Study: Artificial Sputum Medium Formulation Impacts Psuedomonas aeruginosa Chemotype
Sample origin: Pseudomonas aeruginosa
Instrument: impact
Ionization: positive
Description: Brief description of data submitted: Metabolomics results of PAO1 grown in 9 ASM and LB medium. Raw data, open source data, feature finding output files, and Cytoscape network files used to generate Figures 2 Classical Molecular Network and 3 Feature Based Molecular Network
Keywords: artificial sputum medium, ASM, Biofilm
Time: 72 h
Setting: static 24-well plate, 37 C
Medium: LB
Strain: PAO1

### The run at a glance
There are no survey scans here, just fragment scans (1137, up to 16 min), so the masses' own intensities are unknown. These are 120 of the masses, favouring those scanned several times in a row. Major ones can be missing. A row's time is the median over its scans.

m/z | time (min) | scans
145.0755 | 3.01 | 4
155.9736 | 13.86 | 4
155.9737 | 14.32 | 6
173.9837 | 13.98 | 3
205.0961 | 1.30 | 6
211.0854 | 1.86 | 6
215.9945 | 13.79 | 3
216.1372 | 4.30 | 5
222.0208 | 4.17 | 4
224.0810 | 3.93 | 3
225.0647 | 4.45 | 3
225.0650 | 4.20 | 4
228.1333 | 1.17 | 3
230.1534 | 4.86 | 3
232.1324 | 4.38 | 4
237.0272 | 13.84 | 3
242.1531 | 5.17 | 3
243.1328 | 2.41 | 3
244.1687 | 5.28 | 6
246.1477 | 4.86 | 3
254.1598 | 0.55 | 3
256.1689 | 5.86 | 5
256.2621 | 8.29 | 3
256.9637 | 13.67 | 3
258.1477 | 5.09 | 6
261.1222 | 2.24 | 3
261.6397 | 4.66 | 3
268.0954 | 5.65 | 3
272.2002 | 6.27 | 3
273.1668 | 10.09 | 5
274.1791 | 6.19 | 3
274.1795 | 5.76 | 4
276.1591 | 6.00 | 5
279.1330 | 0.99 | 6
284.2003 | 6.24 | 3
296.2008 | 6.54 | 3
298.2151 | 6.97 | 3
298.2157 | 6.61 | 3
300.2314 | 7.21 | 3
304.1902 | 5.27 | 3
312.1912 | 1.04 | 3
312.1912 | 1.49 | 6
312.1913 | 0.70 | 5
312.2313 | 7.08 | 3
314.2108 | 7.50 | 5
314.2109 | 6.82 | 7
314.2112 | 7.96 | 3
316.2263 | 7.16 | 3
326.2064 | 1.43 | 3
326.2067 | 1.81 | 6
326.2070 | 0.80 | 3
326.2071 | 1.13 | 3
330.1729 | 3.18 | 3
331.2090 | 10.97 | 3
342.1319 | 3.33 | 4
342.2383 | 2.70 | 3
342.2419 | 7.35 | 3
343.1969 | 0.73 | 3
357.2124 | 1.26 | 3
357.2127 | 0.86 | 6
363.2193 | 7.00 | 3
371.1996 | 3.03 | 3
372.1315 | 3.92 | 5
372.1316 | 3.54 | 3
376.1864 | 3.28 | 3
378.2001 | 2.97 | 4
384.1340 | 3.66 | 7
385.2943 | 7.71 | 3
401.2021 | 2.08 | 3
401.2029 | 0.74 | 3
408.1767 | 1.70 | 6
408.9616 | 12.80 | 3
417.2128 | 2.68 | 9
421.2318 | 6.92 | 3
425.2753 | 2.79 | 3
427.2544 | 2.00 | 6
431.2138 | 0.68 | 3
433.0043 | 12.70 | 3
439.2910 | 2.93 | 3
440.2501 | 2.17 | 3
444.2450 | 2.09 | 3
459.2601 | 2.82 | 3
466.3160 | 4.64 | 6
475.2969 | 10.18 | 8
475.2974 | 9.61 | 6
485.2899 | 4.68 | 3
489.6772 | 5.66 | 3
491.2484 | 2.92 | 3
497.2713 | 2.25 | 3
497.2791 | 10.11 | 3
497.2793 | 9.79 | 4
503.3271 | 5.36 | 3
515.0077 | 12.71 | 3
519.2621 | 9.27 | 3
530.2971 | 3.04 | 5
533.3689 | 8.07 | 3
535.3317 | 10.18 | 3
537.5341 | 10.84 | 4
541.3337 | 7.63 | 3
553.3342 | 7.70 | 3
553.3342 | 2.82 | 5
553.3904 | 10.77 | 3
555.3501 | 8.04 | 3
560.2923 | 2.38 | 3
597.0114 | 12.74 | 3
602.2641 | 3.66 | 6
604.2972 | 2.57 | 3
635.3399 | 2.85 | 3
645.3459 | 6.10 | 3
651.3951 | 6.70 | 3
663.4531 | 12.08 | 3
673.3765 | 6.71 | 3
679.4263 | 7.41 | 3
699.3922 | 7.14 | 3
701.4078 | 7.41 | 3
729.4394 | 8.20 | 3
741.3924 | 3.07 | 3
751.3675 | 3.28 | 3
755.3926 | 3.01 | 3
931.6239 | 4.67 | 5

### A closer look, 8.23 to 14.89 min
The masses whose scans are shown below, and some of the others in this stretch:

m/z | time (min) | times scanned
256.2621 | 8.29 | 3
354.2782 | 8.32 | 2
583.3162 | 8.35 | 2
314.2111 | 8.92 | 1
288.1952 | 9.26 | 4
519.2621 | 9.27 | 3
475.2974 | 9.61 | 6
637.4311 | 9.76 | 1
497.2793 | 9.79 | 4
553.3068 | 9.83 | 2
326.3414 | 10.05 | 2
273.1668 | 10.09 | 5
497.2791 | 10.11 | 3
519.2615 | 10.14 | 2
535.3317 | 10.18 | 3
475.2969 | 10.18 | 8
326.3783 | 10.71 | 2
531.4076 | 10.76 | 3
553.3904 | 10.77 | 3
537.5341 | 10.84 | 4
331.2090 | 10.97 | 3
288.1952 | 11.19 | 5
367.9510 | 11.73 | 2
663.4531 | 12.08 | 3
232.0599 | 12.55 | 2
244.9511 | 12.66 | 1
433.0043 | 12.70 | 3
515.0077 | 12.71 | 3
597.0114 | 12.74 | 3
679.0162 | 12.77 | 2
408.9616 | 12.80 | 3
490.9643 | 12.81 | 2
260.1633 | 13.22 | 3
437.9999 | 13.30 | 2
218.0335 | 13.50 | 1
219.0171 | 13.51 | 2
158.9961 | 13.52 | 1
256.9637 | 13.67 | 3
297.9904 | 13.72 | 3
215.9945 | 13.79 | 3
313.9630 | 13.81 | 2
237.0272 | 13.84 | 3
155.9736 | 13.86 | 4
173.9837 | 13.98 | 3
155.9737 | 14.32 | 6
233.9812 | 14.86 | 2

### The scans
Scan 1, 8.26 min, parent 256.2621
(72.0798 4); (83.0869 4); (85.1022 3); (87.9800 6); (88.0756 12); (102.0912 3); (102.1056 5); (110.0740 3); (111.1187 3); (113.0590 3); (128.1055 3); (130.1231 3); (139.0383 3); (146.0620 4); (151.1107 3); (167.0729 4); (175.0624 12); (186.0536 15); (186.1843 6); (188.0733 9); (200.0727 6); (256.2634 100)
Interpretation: C16H34NO+; most likely C16H33NO as [M+H]+. No structure assigned.

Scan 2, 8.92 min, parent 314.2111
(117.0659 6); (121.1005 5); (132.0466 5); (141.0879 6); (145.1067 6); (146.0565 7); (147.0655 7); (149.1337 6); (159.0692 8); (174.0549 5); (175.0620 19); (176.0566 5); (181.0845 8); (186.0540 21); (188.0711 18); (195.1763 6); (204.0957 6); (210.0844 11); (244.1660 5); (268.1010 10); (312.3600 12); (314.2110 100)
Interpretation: Best ion formula, uncertain: C20H28NO2+. This scan alone may not settle the call.

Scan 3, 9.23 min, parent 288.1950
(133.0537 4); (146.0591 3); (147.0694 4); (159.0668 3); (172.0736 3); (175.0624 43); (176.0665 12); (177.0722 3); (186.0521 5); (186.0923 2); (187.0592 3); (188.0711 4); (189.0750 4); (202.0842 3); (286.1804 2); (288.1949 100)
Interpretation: Composition C18H26NO2+; not identified further. This scan alone may not settle the call.
Annotated peaks: m/z 146.0591 C9H8NO+ loss of C9H18O; m/z 175.0624 C10H9NO2+•; m/z 188.0711 C11H10NO2+ loss of C7H16; m/z 288.1949 precursor

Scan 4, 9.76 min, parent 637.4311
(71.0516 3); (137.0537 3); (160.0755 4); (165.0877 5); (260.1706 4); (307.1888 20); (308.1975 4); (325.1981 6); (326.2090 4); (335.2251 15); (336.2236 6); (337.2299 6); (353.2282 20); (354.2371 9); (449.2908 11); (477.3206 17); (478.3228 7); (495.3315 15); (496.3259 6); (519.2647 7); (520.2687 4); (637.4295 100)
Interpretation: Unassigned.

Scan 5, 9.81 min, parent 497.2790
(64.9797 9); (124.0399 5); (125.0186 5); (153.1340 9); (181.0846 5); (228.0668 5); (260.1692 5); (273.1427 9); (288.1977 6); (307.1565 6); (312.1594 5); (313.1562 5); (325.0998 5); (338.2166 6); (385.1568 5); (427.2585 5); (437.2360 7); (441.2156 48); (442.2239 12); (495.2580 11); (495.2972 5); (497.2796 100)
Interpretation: Best ion formula, uncertain: C24H41N4O5S+. This scan alone may not settle the call.
Annotated peaks: m/z 124.0399 C6H6NO2+; m/z 181.0846 C10H13O3+; m/z 288.1977 C15H30NO2S+; m/z 312.1594 C11H26N3O5S+ loss of C13H15N; m/z 313.1562 C15H25N2O3S+ loss of C9H16N2O2; m/z 427.2585 C22H39N2O4S+ loss of C2H2N2O; m/z 441.2156 C20H33N4O5S+ loss of C4H8; m/z 442.2239 C20H34N4O5S+•; m/z 497.2796 precursor
Candidates for C24H40N4O5S [M+H]+, with the chance of each: Cc1c(C)c(S(=O)(=O)NC(N)=NCCCC(N)C(=O)OC(C)(C)C)c(C)c2c1OC(C)(C)CC2: 35%; not listed: 65%

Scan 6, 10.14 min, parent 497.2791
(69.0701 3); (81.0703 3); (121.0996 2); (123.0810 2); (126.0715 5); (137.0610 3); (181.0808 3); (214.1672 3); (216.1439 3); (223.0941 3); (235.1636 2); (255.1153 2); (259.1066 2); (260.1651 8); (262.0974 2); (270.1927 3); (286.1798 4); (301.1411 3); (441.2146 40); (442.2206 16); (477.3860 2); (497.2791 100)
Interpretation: Tentatively Cc1c(C)c(S(=O)(=O)NC(N)=NCCCC(N)C(=O)OC(C)(C)C)c(C)c2c1OC(C)(C)CC2 (C24H40N4O5S, [M+H]+). This scan alone may not settle the call.
Annotated peaks: m/z 69.0701 C5H9+; m/z 81.0703 C6H9+; m/z 123.0810 C8H11O+; m/z 181.0808 C5H13N2O5+; m/z 235.1636 C10H23N2O4+; m/z 262.0974 C16H12N3O+; m/z 286.1798 C18H24NO2+; m/z 301.1411 C18H21O4+; m/z 441.2146 C20H33N4O5S+ loss of C4H8; m/z 497.2791 precursor
Candidates for C24H40N4O5S [M+H]+, with the chance of each: Cc1c(C)c(S(=O)(=O)NC(N)=NCCCC(N)C(=O)OC(C)(C)C)c(C)c2c1OC(C)(C)CC2: 63%; not listed: 37%

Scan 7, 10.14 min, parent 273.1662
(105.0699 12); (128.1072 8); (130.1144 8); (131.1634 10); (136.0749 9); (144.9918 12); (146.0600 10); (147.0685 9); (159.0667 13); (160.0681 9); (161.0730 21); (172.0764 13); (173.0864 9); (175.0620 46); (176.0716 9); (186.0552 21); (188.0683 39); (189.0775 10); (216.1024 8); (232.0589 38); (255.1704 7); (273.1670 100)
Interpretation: Low-mass fragments fit 105.0699 C8H9+.

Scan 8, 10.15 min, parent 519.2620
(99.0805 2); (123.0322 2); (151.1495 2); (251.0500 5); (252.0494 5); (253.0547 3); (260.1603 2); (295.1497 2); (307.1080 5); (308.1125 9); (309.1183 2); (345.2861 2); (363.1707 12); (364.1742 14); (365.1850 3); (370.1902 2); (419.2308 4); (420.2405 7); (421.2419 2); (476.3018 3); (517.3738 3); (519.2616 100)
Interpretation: Appears at about the same time as scan 6, and the two masses fit one molecule, C24H40N4O5S, as [M+H]+ there and [M+Na]+ here. From this scan alone: Low-mass fragments fit 99.0805 C6H11O+.

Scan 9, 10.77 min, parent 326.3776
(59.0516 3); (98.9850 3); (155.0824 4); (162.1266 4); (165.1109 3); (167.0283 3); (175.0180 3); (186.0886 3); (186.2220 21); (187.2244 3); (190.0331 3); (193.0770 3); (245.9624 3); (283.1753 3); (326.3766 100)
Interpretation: Tentatively Didecyl-dimethylammonium, CCCCCCCCCC[N+](C)(C)CCCCCCCCCC or a related isomer (C22H48N, [M]+).

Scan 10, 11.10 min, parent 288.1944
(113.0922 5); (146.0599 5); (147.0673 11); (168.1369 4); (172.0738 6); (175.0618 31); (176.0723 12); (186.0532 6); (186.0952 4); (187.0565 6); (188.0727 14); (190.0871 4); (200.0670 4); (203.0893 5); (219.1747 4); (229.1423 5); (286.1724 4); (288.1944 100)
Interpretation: Composition C18H26NO2+; not identified further.

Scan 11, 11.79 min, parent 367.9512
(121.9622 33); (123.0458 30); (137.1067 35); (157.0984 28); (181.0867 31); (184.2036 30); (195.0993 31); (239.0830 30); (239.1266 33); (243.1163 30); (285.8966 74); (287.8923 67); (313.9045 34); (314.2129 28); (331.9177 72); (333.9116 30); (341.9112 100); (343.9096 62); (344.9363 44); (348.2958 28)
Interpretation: Likely inorganic or metal-containing ion. This scan alone may not settle the call.

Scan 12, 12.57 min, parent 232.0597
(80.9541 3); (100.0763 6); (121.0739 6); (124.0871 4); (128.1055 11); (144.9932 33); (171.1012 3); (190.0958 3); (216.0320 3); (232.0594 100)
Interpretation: [M+Na]+ of C7H15NO4S, probably 3[N-Morpholino]propane sulfonic acid, O=S(=O)(O)CCCN1CCOCC1. This scan alone may not settle the call.
Annotated peaks: m/z 100.0763 C5H10NO+ methylene-morpholinium; m/z 144.9932 C3H6NaO3S+ loss of C4H9NO; m/z 232.0594 precursor
Candidates for C7H15NO4S [M+Na]+, with the chance of each: 3[N-Morpholino]propane sulfonic acid, O=S(=O)(O)CCCN1CCOCC1: 87%; not listed: 13%

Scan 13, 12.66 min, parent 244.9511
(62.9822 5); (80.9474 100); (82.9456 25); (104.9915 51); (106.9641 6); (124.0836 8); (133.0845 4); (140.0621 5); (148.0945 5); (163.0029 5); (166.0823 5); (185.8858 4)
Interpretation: Likely inorganic or metal-containing ion.

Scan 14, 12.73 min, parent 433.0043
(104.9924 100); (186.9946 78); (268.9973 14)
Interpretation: Reads as salt cluster ion (C10H15O10Na6+).

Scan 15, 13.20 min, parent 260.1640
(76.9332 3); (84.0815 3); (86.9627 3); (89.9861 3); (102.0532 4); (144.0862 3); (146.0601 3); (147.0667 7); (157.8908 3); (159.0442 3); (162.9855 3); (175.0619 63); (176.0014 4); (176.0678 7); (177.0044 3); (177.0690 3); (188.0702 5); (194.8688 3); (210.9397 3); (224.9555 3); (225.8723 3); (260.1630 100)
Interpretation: Likely 2-heptyl-3-hydroxy-4(1H)-Quinolone, CCCCCCCc1nc2ccccc2c(O)c1O or a close isomer (C16H21NO2, [M+H]+). Class: Quinolines and derivatives.
Annotated peaks: m/z 146.0601 C9H8NO+ loss of C7H14O; m/z 147.0667 C9H9NO+•; m/z 159.0442 C10H7O2+ loss of C6H15N; m/z 175.0619 C10H9NO2+•; m/z 188.0702 C11H10NO2+ loss of C5H12; m/z 260.1630 precursor
Candidates for C16H21NO2 [M+H]+, with the chance of each: 2-heptyl-3-hydroxy-4(1H)-Quinolone, CCCCCCCc1nc2ccccc2c(O)c1O: 45%; not listed: 55%

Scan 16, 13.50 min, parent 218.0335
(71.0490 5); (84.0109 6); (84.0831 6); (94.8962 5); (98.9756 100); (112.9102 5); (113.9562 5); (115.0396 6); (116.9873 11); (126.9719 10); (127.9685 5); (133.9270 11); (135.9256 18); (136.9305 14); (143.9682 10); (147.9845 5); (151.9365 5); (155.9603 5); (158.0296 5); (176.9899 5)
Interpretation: Likely inorganic or metal-containing ion.

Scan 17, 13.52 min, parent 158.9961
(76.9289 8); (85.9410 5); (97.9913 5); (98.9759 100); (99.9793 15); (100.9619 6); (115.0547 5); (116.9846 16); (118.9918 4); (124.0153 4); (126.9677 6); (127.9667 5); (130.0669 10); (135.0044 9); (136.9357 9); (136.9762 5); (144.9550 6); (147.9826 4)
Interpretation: Likely inorganic or metal-containing ion.

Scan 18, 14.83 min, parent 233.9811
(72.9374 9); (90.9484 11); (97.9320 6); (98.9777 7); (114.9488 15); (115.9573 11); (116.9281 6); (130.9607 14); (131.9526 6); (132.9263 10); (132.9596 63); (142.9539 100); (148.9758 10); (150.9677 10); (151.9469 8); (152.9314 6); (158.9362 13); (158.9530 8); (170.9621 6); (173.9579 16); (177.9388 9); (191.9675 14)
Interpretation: Likely inorganic or metal-containing ion.

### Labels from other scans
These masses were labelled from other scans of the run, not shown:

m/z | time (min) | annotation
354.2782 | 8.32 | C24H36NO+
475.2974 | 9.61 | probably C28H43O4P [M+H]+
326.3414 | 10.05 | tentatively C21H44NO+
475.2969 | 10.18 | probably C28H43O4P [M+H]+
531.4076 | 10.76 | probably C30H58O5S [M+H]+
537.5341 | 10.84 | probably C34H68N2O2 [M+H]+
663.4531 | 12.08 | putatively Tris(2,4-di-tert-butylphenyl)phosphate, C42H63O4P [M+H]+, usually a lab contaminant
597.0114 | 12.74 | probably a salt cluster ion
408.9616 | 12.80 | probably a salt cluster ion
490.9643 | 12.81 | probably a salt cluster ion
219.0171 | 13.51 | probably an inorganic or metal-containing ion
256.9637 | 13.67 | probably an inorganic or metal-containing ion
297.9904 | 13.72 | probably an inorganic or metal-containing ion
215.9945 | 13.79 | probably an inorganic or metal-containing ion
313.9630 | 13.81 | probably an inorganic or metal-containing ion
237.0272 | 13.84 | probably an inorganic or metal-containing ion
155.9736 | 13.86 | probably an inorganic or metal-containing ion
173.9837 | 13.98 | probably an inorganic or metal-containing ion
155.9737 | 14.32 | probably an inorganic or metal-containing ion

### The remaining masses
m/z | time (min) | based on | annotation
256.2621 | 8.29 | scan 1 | probably C16H33NO [M+H]+
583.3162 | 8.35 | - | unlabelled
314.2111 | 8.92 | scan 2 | tentatively C20H28NO2+
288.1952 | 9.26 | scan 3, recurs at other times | probably C18H26NO2+ (perhaps background, or a peak's tail)
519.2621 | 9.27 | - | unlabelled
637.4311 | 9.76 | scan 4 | unlabelled
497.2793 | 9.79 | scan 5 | tentatively C24H41N4O5S+
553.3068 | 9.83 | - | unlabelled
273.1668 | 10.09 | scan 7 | unlabelled
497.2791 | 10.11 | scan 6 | tentatively Cc1c(C)c(S(=O)(=O)NC(N)=NCCCC(N)C(=O)OC(C)(C)C)c(C)c2c1OC(C)(C)CC2, C24H40N4O5S [M+H]+
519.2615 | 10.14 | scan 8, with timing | probably [M+Na]+ of the molecule that gives 497.2791 (C24H40N4O5S)
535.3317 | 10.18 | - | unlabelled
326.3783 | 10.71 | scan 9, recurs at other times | tentatively Didecyl-dimethylammonium or an isomer, C22H48N [M]+, usually a lab contaminant (perhaps background, or a peak's tail)
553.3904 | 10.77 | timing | probably [M+Na]+ of the molecule that gives 531.4076 (C30H58O5S)
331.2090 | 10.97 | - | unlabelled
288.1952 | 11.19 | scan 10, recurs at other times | probably C18H26NO2+ (perhaps background, or a peak's tail)
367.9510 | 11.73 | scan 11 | probably an inorganic or metal-containing ion
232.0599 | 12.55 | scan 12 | likely 3[N-Morpholino]propane sulfonic acid, C7H15NO4S [M+Na]+, usually a lab contaminant
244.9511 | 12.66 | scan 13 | probably an inorganic or metal-containing ion
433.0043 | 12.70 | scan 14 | probably a salt cluster ion
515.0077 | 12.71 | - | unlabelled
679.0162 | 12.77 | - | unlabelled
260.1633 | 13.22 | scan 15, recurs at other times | likely 2-heptyl-3-hydroxy-4(1H)-Quinolone or an isomer, C16H21NO2 [M+H]+ (perhaps background, or a peak's tail)
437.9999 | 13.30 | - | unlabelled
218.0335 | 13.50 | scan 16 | probably an inorganic or metal-containing ion
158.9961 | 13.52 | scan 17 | probably an inorganic or metal-containing ion
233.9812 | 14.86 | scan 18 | probably an inorganic or metal-containing ion

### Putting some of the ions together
- At 10.11 min, 2 masses probably come from one molecule, tentatively Cc1c(C)c(S(=O)(=O)NC(N)=NCCCC(N)C(=O)OC(C)(C)C)c(C)c2c1OC(C)(C)CC2 (C24H40N4O5S): 497.2791 [M+H]+ and 519.2615 [M+Na]+.
- At 10.76 min, 2 masses probably come from one molecule, C30H58O5S: 531.4076 [M+H]+ and 553.3904 [M+Na]+.